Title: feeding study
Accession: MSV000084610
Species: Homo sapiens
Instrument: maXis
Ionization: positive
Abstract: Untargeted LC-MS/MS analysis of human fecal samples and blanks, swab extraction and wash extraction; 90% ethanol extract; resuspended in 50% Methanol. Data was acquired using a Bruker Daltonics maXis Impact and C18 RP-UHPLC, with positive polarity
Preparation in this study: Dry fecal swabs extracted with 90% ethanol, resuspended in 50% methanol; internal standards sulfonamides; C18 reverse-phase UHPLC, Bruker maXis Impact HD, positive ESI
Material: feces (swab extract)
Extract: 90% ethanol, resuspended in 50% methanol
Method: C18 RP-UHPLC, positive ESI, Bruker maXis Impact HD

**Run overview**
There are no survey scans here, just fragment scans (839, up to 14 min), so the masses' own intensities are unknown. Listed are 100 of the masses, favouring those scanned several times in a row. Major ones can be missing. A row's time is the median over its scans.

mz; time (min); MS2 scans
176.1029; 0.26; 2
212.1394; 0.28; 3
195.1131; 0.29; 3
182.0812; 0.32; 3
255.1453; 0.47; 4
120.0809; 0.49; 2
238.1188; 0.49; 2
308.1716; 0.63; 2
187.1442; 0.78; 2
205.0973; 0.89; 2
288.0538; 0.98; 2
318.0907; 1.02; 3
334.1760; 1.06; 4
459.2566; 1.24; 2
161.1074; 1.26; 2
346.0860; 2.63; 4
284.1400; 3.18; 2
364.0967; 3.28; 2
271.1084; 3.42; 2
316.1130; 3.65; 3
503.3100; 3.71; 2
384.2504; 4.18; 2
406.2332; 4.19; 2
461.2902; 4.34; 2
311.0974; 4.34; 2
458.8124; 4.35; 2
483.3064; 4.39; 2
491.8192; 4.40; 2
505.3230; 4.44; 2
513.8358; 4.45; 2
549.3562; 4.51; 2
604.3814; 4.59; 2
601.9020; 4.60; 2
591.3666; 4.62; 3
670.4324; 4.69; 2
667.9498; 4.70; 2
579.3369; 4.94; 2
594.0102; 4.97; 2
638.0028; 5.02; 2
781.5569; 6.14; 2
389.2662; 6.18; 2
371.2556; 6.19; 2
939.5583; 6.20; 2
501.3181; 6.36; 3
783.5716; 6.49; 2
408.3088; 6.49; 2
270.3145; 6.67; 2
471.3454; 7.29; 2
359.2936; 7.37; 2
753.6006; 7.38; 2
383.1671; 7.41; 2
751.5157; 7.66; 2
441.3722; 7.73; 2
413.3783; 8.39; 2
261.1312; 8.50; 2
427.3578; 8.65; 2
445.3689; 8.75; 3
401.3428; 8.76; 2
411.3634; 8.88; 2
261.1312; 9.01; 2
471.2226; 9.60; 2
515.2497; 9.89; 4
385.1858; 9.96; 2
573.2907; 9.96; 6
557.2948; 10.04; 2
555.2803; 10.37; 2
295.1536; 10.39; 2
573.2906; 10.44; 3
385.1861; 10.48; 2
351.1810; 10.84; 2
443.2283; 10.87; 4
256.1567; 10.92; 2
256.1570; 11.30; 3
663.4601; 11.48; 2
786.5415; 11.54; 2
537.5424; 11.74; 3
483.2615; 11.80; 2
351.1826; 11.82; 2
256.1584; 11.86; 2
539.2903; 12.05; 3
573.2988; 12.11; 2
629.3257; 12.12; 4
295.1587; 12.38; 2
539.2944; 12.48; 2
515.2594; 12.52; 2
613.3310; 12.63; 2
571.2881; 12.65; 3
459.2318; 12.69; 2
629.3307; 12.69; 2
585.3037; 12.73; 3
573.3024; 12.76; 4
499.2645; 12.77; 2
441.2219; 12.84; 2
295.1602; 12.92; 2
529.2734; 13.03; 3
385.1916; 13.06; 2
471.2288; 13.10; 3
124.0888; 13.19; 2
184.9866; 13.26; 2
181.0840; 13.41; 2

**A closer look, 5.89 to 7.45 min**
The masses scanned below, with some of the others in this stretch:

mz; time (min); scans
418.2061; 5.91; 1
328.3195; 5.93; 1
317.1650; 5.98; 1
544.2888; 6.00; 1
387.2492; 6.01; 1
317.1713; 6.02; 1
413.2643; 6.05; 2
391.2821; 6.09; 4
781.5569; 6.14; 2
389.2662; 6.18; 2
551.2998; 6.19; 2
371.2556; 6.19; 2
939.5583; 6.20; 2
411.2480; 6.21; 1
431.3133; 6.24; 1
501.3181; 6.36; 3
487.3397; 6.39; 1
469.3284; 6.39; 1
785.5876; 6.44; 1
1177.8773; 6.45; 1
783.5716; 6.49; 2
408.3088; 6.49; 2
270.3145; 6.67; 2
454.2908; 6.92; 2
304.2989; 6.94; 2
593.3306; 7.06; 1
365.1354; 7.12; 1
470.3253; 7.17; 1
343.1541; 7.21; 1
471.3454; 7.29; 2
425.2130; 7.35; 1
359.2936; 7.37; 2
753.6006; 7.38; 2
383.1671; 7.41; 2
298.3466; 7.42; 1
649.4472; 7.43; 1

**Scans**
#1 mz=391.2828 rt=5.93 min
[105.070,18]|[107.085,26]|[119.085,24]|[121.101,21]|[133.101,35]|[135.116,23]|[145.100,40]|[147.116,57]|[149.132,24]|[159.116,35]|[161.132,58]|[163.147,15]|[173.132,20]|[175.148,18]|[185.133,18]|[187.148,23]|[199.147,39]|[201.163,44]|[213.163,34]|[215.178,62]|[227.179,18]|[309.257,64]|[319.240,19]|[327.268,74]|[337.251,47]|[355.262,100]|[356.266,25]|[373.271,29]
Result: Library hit: 12-Ketolithocholic acid; C24H38O4; [M+H]+; CC(CCC(=O)O)C1CCC2C3CCC4CC(O)CCC4(C)C3CC(=O)C12C. Stereochemistry is not determined.
Fragment ions: 105.070 C8H9+ | 107.085 C8H11+ | 119.085 C9H11+ | 121.101 C9H13+ | 133.101 C10H13+ | 135.116 C10H15+ | 145.100 C11H13+ | 147.116 C11H15+ | 149.132 C11H17+ | 159.116 C12H15+ | 161.132 C12H17+ | 163.147 C12H19+ | 173.132 C13H17+ | 175.148 C13H19+ | 185.133 C14H17+ | 187.148 C14H19+ | 199.147 C15H19+ (loss of C9H20O4) | 201.163 C15H21+ (loss of C9H18O4) | 213.163 C16H21+ (loss of C8H18O4) | 215.178 C16H23+ (loss of C8H16O4) | 227.179 C17H23+ (loss of C7H16O4) | 309.257 C23H33+ | 319.240 C24H31+ | 327.268 C23H35O+ (loss of CH2O2 + H2O) | 337.251 C24H33O+ (loss of 3 H2O) | 355.262 C24H35O2+ (loss of 2 H2O) | 373.271 C24H37O3+ (loss of H2O)

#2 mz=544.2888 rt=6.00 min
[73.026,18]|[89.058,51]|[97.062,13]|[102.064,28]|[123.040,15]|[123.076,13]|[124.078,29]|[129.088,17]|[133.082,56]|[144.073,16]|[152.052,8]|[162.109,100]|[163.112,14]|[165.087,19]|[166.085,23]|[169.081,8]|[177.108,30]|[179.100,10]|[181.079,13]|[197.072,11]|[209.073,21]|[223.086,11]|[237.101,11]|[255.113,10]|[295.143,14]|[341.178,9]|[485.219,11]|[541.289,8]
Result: Precursor loses C3H9N to 485.219. Small ions: 102.064 C3H8N3O+. No formula scored well. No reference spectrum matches.

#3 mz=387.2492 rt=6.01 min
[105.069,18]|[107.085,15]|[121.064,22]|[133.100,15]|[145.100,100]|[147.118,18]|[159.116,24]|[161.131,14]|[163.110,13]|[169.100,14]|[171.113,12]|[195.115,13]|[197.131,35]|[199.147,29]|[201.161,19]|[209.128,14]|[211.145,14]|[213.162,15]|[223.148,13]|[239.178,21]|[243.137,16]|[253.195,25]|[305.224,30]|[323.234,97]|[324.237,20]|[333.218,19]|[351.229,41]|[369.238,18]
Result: Tentative composition C24H35O4+. A better scan would help confirm this.
Fragment ions: 105.069 C8H9+ | 107.085 C8H11+ | 121.064 C8H9O+ | 133.100 C10H13+ | 145.100 C11H13+ | 147.118 C11H15+ | 159.116 C12H15+ | 161.131 C12H17+ | 163.110 C11H15O+ | 169.100 C13H13+ | 195.115 C15H15+ (loss of C9H20O4) | 197.131 C15H17+ (loss of C9H18O4) | 199.147 C15H19+ (loss of C9H16O4) | 201.161 C15H21+ (loss of C9H14O4) | 213.162 C16H21+ (loss of C8H14O4) | 223.148 C17H19+ (loss of C7H16O4) | 239.178 C18H23+ (loss of C6H12O4) | 243.137 C16H19O2+ (loss of C8H16O2) | 253.195 C19H25+ (loss of C5H10O4) | 305.224 C23H29+ | 323.234 C23H31O+ (loss of CH2O2 + H2O) | 333.218 C24H29O+ (loss of 3 H2O) | 351.229 C24H31O2+ (loss of 2 H2O) | 369.238 C24H33O3+ (loss of H2O)
Possible structures (probability): 3a-7,12-diketo-cholanic-acid, CC(CCC(=O)O)C1CCC2C3C(=O)CC4CC(O)CCC4(C)C3CC(=O)C12C as [M+H-H2O]+ 8% | 3,12-Dioxo-5beta-chol-7-en-24-oic Acid, CC(CCC(=O)O)C1CCC2C3=CCC4CC(=O)CCC4(C)C3CC(=O)C21C as [M+H]+ 7% | something else 85%

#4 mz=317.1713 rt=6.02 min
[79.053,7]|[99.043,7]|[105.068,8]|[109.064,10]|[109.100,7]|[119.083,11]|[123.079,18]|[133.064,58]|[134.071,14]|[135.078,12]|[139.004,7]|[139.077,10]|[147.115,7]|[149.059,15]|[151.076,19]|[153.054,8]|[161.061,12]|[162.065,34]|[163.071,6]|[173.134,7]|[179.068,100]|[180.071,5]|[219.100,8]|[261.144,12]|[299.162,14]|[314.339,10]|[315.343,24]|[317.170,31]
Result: Precursor loses H2O to 299.162. Tentative formulas, best first: C17H26NaO4+, score 0.20. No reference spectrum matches.

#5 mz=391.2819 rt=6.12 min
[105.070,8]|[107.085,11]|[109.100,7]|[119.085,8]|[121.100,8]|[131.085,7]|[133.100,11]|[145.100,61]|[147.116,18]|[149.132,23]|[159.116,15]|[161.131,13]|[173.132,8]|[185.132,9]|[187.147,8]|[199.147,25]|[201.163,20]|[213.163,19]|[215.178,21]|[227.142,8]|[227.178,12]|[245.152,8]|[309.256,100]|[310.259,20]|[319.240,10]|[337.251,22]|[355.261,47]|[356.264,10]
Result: [M+H]+, C24H38O4, CC(CCC(=O)O)C1CCC2C3CCC4CC(O)CCC4(C)C3CC(=O)C12C, 12-Ketolithocholic acid [level 2] No standard was run, so an isomer is possible. Belongs to Steroids and steroid derivatives.
Fragment ions: 105.070 C8H9+ | 107.085 C8H11+ | 109.100 C8H13+ | 119.085 C9H11+ | 121.100 C9H13+ | 131.085 C10H11+ | 133.100 C10H13+ | 145.100 C11H13+ | 147.116 C11H15+ | 149.132 C11H17+ | 159.116 C12H15+ | 161.131 C12H17+ | 173.132 C13H17+ | 185.132 C14H17+ | 187.147 C14H19+ | 199.147 C15H19+ (loss of C9H20O4) | 201.163 C15H21+ (loss of C9H18O4) | 213.163 C16H21+ (loss of C8H18O4) | 215.178 C16H23+ (loss of C8H16O4) | 227.178 C17H23+ (loss of C7H16O4) | 245.152 C16H21O2+ (loss of C8H18O2) | 309.256 C23H33+ | 319.240 C24H31+ | 337.251 C24H33O+ (loss of 3 H2O) | 355.261 C24H35O2+ (loss of 2 H2O)

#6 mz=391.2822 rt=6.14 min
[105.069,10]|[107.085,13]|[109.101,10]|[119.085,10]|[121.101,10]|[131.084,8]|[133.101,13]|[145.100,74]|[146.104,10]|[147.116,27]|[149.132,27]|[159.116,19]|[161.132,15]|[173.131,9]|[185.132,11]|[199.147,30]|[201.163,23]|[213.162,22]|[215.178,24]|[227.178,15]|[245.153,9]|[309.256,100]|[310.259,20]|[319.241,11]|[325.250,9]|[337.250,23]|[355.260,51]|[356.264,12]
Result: Putatively 12-Ketolithocholic acid (C24H38O4, [M+H]+): CC(CCC(=O)O)C1CCC2C3CCC4CC(O)CCC4(C)C3CC(=O)C12C.
Fragment ions: 105.069 C8H9+ | 107.085 C8H11+ | 109.101 C8H13+ | 119.085 C9H11+ | 121.101 C9H13+ | 131.084 C10H11+ | 133.101 C10H13+ | 145.100 C11H13+ | 147.116 C11H15+ | 149.132 C11H17+ | 159.116 C12H15+ | 161.132 C12H17+ | 173.131 C13H17+ | 185.132 C14H17+ | 199.147 C15H19+ (loss of C9H20O4) | 201.163 C15H21+ (loss of C9H18O4) | 213.162 C16H21+ (loss of C8H18O4) | 215.178 C16H23+ (loss of C8H16O4) | 227.178 C17H23+ (loss of C7H16O4) | 245.153 C16H21O2+ (loss of C8H18O2) | 309.256 C23H33+ | 319.241 C24H31+ | 337.250 C24H33O+ (loss of 3 H2O) | 355.260 C24H35O2+ (loss of 2 H2O)

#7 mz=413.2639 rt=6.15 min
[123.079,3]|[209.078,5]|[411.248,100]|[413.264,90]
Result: This mass peaks at the same time as that of scan 1, and together they fit one molecule, C24H38O4, as [M+H]+ there and [M+Na]+ here. So this ion is probably C24H38NaO4+.

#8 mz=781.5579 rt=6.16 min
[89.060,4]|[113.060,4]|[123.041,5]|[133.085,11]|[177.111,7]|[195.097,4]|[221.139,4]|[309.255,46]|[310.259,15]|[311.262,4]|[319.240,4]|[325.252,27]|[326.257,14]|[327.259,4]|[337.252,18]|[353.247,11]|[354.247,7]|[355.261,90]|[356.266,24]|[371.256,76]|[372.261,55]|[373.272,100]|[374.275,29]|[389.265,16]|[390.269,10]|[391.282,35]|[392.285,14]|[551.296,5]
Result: This mass peaks at the same time as that of scan 1, and the two masses fit one molecule, C24H38O4, as [M+H]+ there and [2M+H]+ here. That would make the ion C48H77O8+.
Fragment ions: 309.255 C23H33+ | 319.240 C24H31+ | 325.252 C23H33O+ | 337.252 C24H33O+ | 353.247 C24H33O2+ | 355.261 C24H35O2+ | 371.256 C24H35O3+ | 373.272 C24H37O3+ | 389.265 C24H37O4+ | 391.282 C24H39O4+

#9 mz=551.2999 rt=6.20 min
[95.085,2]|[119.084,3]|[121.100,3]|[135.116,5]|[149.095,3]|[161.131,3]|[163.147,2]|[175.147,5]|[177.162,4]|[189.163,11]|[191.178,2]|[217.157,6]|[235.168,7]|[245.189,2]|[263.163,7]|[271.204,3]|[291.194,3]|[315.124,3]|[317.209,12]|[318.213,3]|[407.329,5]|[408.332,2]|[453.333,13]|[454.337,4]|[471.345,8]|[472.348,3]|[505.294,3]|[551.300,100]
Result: Ion C30H47O7S+, likely [M+H]+ of C30H46O7S; structure open. Class: Prenol lipids.
Fragment ions: 95.085 C7H11+ | 119.084 C9H11+ | 121.100 C9H13+ | 135.116 C10H15+ | 149.095 C10H13O+ | 161.131 C12H17+ | 163.147 C12H19+ | 175.147 C13H19+ | 177.162 C13H21+ | 189.163 C14H21+ | 191.178 C14H23+ | 217.157 C15H21O+ | 235.168 C15H23O2+ | 245.189 C17H25O+ | 263.163 C16H23O3+ | 271.204 C19H27O+ | 291.194 C18H27O3+ | 317.209 C20H29O3+ | 453.333 C30H45O3+ (loss of H2O4S) | 471.345 C30H47O4+ (loss of SO3) | 505.294 C29H45O5S+ (loss of CH2O2) | 551.300 C30H47O7S+ precursor
Possible structures for C30H46O7S [M+H]+ (probability): CC1(C(=O)O)CCC2(C)CCC3(C)C(=CC(=O)C4C5(C)CCC(OS(=O)(=O)O)C(C)(C)C5CCC43C)C2C1 (in silico) 20% | something else 80%

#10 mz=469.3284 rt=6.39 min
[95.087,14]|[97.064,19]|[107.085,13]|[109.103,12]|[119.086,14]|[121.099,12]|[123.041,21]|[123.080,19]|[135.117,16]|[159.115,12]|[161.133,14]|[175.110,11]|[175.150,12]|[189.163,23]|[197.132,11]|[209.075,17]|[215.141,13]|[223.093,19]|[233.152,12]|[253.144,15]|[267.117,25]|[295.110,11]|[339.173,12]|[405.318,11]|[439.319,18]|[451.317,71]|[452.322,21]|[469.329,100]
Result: Tentatively 3-oxoglycyrrhetinic acid, CC1(C(=O)O)CCC2(C)CCC3(C)C(=CC(=O)C4C5(C)CCC(=O)C(C)(C)C5CCC43C)C2C1 or a related isomer (C30H44O4, [M+H]+). A better scan would help confirm this.
Fragment ions: 95.087 C7H11+ | 97.064 C6H9O+ | 107.085 C8H11+ | 109.103 C8H13+ | 119.086 C9H11+ | 121.099 C9H13+ | 123.080 C8H11O+ | 135.117 C10H15+ | 161.133 C12H17+ | 175.110 C12H15O+ | 189.163 C14H21+ | 197.132 C15H17+ | 215.141 C15H19O+ | 233.152 C15H21O2+ | 253.144 C14H21O4+ | 405.318 C29H41O+ (loss of CH2O2 + H2O) | 439.319 C29H43O3+ (loss of CH2O) | 451.317 C30H43O3+ (loss of H2O) | 469.329 C30H45O4+ precursor
Possible structures for C30H44O4 [M+H]+ (probability): 3-oxoglycyrrhetinic acid, CC1(C(=O)O)CCC2(C)CCC3(C)C(=CC(=O)C4C5(C)CCC(=O)C(C)(C)C5CCC43C)C2C1 25% | something else 75%

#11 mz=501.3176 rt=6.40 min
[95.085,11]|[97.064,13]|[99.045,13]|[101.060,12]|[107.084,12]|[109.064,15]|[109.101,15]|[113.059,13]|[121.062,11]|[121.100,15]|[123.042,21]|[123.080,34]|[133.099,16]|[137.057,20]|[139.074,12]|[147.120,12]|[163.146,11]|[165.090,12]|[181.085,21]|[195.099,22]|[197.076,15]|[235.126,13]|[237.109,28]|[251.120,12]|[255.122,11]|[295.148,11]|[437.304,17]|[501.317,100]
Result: Ion C30H45O6+, likely [M+H]+ of C30H44O6; structure open. A better scan would help confirm this.
Fragment ions: 95.085 C7H11+ | 97.064 C6H9O+ | 99.045 C5H7O2+ | 101.060 C5H9O2+ | 107.084 C8H11+ | 109.064 C7H9O+ | 109.101 C8H13+ | 113.059 C6H9O2+ | 121.100 C9H13+ | 123.042 C7H7O2+ | 123.080 C8H11O+ | 133.099 C10H13+ | 139.074 C8H11O2+ | 165.090 C10H13O2+ | 181.085 C10H13O3+ | 195.099 C11H15O3+ | 255.122 C13H19O5+ | 437.304 C29H41O3+ (loss of CH2O2 + H2O) | 501.317 C30H45O6+ precursor

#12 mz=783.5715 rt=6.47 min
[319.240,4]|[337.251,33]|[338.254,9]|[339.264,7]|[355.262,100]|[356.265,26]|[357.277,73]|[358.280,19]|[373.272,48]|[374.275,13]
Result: Tentative composition C48H79O8+. A better scan would help confirm this.
Fragment ions: 319.240 C24H31+ | 337.251 C24H33O+ | 339.264 C24H35O+ | 355.262 C24H35O2+ | 357.277 C24H37O2+ | 373.272 C24H37O3+
Possible structures for C48H78O8 [M+H]+ (probability): CC(CCC(=O)O)C1CCC2C3C(O)CC4CC(OC(=O)CCC(C)C5CCC6C7C(O)CC8CC(O)CCC8(C)C7CC(O)C56C)CCC4(C)C3CCC12C 23% | CC(CCC(=O)OC1CCC2(C)C(C1)CC(O)C1C2CC(O)C2(C)C(C(C)CCC(=O)O)CCC12)C1CCC2C3CCC4CC(O)CCC4(C)C3CC(O)C12C 6% | CC(CCC(=O)OC1CCC2(C)C(C1)CC(O)C1C2CC(O)C2(C)C(C(C)CCC(=O)O)CCC12)C1CCC2C3C(O)CC4CC(O)CCC4(C)C3CCC12C 4% | something else 67%

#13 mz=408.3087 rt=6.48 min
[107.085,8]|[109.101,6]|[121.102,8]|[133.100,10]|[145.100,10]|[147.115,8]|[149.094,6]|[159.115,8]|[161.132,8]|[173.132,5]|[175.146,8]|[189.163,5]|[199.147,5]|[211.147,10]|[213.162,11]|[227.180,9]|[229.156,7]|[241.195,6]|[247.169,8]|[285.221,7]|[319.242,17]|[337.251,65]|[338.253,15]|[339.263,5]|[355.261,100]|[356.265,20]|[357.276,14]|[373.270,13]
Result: Tentatively 7alpha-hydroxy-3-oxo-5beta-cholan-24-oate, CC(CCC(=O)O)C1CCC2C3C(O)CC4CC(=O)CCC4(C)C3CCC12C or a related isomer (C24H38O4, [M+NH4]+). Class: Steroids and steroid derivatives.
Fragment ions: 107.085 C8H11+ | 109.101 C8H13+ | 121.102 C9H13+ | 133.100 C10H13+ | 145.100 C11H13+ | 149.094 C10H13O+ | 161.132 C12H17+ | 173.132 C13H17+ | 175.146 C13H19+ | 189.163 C14H21+ | 199.147 C15H19+ | 211.147 C16H19+ | 213.162 C16H21+ | 247.169 C16H23O2+ (loss of C8H19NO2) | 319.242 C24H31+ | 337.251 C24H33O+ | 355.261 C24H35O2+ (loss of 2 H2O + NH3) | 373.270 C24H37O3+ (loss of H2O + NH3)
Possible structures for C24H38O4 [M+NH4]+ (probability): 7alpha-hydroxy-3-oxo-5beta-cholan-24-oate, CC(CCC(=O)O)C1CCC2C3C(O)CC4CC(=O)CCC4(C)C3CCC12C 41% | 12alpha-hydroxy-3-oxo-5beta-cholan-24-oate, CC(CCC(=O)O)C1CCC2C3CCC4CC(=O)CCC4(C)C3CC(O)C12C 24% | 3beta-Hydroxy-11-oxo-5beta-cholan-24-oic Acid, CC(CCC(=O)O)C1CCC2C3CCC4CC(O)CCC4(C)C3C(=O)CC12C 6% | CC(CCC(=O)O)C1CCC2C3CC(=O)C4CC(O)CCC4(C)C3CCC12C 5% | something else 24%

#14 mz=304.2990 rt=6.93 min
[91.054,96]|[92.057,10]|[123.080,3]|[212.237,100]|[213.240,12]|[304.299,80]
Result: Likely Benzododecinium, CCCCCCCCCCCC[N+](C)(C)Cc1ccccc1 or a close isomer (C21H38N, [M]+). Class: Benzene and substituted derivatives.
Fragment ions: 91.054 C7H7+ | 212.237 C14H30N+ (loss of C7H8) | 304.299 C21H38N+ precursor

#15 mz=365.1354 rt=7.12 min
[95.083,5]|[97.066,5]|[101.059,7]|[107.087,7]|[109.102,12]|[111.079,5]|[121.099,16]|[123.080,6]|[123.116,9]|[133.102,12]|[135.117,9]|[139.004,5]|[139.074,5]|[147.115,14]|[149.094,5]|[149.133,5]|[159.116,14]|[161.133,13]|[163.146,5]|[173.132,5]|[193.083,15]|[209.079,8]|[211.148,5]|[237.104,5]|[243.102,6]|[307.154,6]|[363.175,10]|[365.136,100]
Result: Tentative composition C20H22NaO5+.
Fragment ions: 97.066 C6H9O+ | 101.059 C5H9O2+ | 107.087 C8H11+ | 109.102 C8H13+ | 123.080 C8H11O+ | 123.116 C9H15+ | 133.102 C10H13+ | 135.117 C10H15+ | 149.094 C8H14NaO+ | 149.133 C11H17+ | 161.133 C12H17+ | 173.132 C13H17+ (loss of C7H5NaO5) | 193.083 C9H14NaO3+ (loss of C11H8O2) | 211.148 C16H19+ (loss of C4H3NaO5) | 243.102 C15H15O3+ (loss of C5H7NaO2) | 365.136 C20H22NaO5+ precursor

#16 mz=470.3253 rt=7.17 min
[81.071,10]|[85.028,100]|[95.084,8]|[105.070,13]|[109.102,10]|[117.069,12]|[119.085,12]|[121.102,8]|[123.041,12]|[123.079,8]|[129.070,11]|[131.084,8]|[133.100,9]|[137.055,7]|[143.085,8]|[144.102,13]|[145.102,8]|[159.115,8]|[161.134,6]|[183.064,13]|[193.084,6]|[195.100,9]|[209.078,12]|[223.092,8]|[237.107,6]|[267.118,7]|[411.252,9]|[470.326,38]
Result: A weak lead: CAR 22:7, C29H43NO4, [M+H]+. A better scan would help confirm this.
Fragment ions: 81.071 C6H9+ | 85.028 C4H5O2+ | 95.084 C7H11+ | 105.070 C8H9+ | 109.102 C8H13+ | 117.069 C9H9+ | 119.085 C9H11+ | 121.102 C9H13+ | 123.079 C8H11O+ | 129.070 C10H9+ | 131.084 C10H11+ | 133.100 C10H13+ | 143.085 C11H11+ | 144.102 C7H14NO2+ | 145.102 C11H13+ | 159.115 C12H15+ | 161.134 C12H17+ | 183.064 C9H11O4+ | 193.084 C11H13O3+ | 195.100 C11H15O3+ | 209.078 C11H13O4+ | 411.252 C26H35O4+ (loss of C3H9N) | 470.326 C29H44NO4+ precursor

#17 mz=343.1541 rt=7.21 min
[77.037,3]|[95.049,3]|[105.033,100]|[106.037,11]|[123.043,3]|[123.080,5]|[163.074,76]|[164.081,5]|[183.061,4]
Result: Tentatively Di(propylene glycol) dibenzoate, CC(COCC(C)OC(=O)c1ccccc1)OC(=O)c1ccccc1 (C20H22O5, [M+H]+). Class: Benzene and substituted derivatives.
Fragment ions: 105.033 C7H5O+ | 123.080 C8H11O+ | 163.074 C10H11O2+ (loss of C10H12O3)
Possible structures for C20H22O5 [M+H]+ (probability): Di(propylene glycol) dibenzoate, CC(COCC(C)OC(=O)c1ccccc1)OC(=O)c1ccccc1 58% | 2-(2-benzoyloxypropoxy)propyl benzoate, CC(COC(=O)c1ccccc1)OCC(C)OC(=O)c1ccccc1 11% | 3-(3-benzoyloxypropoxy)propyl benzoate, O=C(OCCCOCCCOC(=O)c1ccccc1)c1ccccc1 10% | 2-(1-benzoyloxypropan-2-yloxy)propyl benzoate, CC(COC(=O)c1ccccc1)OC(C)COC(=O)c1ccccc1 9% | something else 12%

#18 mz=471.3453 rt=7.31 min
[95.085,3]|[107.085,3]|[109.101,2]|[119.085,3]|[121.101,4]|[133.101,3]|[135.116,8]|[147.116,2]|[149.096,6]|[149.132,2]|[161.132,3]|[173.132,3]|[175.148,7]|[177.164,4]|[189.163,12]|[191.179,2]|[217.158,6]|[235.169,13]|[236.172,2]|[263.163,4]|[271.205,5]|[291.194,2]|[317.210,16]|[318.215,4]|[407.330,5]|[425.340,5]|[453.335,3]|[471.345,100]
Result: [M+H]+ of C30H46O4, probably enoxolone, CC1(C(=O)O)CCC2(C)CCC3(C)C(=CC(=O)C4C5(C)CCC(O)C(C)(C)C5CCC43C)C2C1.
Fragment ions: 95.085 C7H11+ | 107.085 C8H11+ | 109.101 C8H13+ | 119.085 C9H11+ | 121.101 C9H13+ | 133.101 C10H13+ | 135.116 C10H15+ | 147.116 C11H15+ | 149.096 C10H13O+ | 149.132 C11H17+ | 161.132 C12H17+ | 173.132 C13H17+ | 175.148 C13H19+ | 177.164 C13H21+ | 189.163 C14H21+ | 191.179 C14H23+ | 217.158 C15H21O+ | 235.169 C15H23O2+ | 263.163 C16H23O3+ | 271.205 C19H27O+ | 291.194 C18H27O3+ (loss of C12H20O) | 317.210 C20H29O3+ (loss of C10H18O) | 407.330 C29H43O+ (loss of CH2O2 + H2O) | 425.340 C29H45O2+ (loss of CH2O2) | 453.335 C30H45O3+ (loss of H2O) | 471.345 C30H47O4+ precursor
Possible structures for C30H46O4 [M+H]+ (probability): enoxolone, CC1(C(=O)O)CCC2(C)CCC3(C)C(=CC(=O)C4C5(C)CCC(O)C(C)(C)C5CCC43C)C2C1 86% | something else 14%

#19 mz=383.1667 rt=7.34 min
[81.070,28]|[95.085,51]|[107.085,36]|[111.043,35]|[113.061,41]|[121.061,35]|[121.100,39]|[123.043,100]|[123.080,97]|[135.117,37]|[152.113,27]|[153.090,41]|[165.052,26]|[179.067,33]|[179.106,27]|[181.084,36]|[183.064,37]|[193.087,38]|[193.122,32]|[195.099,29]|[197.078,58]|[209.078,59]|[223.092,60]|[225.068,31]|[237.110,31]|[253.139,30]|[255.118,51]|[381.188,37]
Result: Tentative composition C19H27O8+. A better scan would help confirm this.
Fragment ions: 81.070 C6H9+ | 95.085 C7H11+ | 107.085 C8H11+ | 111.043 C6H7O2+ | 113.061 C6H9O2+ | 121.100 C9H13+ | 123.043 C7H7O2+ | 123.080 C8H11O+ | 135.117 C10H15+ | 153.090 C9H13O2+ | 179.106 C11H15O2+ | 181.084 C10H13O3+ | 183.064 C9H11O4+ | 193.087 C11H13O3+ (loss of C8H14O5) | 193.122 C12H17O2+ (loss of C7H10O6) | 209.078 C11H13O4+ (loss of C8H14O4) | 237.110 C13H17O4+ (loss of C6H10O4)

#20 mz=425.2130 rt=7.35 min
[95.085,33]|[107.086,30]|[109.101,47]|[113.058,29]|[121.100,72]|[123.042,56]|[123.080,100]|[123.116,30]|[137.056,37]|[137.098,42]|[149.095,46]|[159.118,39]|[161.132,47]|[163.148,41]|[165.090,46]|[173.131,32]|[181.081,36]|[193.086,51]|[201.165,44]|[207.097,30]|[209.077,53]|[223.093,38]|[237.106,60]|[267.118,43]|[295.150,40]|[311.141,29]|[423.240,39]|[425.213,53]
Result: Tentative composition C20H34NaO8+. A better scan would help confirm this.
Fragment ions: 107.086 C8H11+ | 109.101 C8H13+ | 137.056 C6H10NaO2+ | 159.118 C12H15+ | 161.132 C12H17+ | 163.148 C12H19+ | 201.165 C15H21+ | 207.097 C10H16NaO3+ | 209.077 C9H14NaO4+ | 223.093 C10H16NaO4+ | 267.118 C12H20NaO5+ (loss of C8H14O3) | 295.150 C14H24NaO5+ (loss of C6H10O3) | 425.213 C20H34NaO8+ precursor

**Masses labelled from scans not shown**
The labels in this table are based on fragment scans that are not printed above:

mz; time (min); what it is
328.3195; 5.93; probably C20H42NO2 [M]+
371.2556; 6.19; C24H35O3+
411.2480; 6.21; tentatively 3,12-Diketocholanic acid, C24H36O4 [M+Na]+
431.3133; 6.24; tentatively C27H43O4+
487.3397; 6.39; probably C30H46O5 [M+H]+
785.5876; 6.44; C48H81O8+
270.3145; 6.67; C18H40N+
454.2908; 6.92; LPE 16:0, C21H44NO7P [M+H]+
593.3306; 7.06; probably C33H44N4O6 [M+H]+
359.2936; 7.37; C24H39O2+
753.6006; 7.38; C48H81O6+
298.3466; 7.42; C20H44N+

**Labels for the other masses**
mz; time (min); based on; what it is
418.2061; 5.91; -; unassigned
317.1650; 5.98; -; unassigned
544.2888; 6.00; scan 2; unassigned
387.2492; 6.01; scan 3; tentatively C24H35O4+
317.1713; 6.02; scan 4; unassigned
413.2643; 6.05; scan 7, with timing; probably [M+Na]+ of the molecule that gives 391.2821 (putatively 12-Ketolithocholic acid)
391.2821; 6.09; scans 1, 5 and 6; putatively 12-Ketolithocholic acid, C24H38O4 [M+H]+
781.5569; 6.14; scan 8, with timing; probably [2M+H]+ of the molecule that gives 391.2821 (putatively 12-Ketolithocholic acid)
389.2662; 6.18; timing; probably [M+H]+ of the molecule that gives 411.2480 (tentatively 3,12-Diketocholanic acid)
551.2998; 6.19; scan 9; probably C30H46O7S [M+H]+
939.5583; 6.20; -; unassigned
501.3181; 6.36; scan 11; probably C30H44O6 [M+H]+
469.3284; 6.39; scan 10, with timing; tentatively 3-oxoglycyrrhetinic acid or an isomer, C30H44O4 [M+H]+, though it may just be [M+H-H2O]+ of the molecule that gives 487.3397 (C30H46O5)
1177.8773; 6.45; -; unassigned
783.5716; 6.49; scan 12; tentatively C48H79O8+
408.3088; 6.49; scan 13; tentatively 7alpha-hydroxy-3-oxo-5beta-cholan-24-oate or an isomer, C24H38O4 [M+NH4]+
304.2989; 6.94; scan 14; likely Benzododecinium or an isomer, C21H38N [M]+, usually a lab contaminant
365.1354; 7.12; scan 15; tentatively C20H22NaO5+
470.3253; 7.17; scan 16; tentatively CAR 22:7, C29H43NO4 [M+H]+
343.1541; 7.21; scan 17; tentatively Di(propylene glycol) dibenzoate, C20H22O5 [M+H]+, usually a lab contaminant
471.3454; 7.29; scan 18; likely enoxolone, C30H46O4 [M+H]+
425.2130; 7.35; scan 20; tentatively C20H34NaO8+
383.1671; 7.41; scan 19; tentatively C19H27O8+
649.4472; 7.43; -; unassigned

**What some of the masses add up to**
- At 6.09 min, 3 masses probably come from one molecule, putatively 12-Ketolithocholic acid (C24H38O4): 391.2821 [M+H]+, 413.2643 [M+Na]+ and 781.5569 [2M+H]+.
- At 6.21 min, 2 masses probably come from one molecule, tentatively 3,12-Diketocholanic acid (C24H36O4): 411.2480 [M+Na]+ and 389.2662 [M+H]+.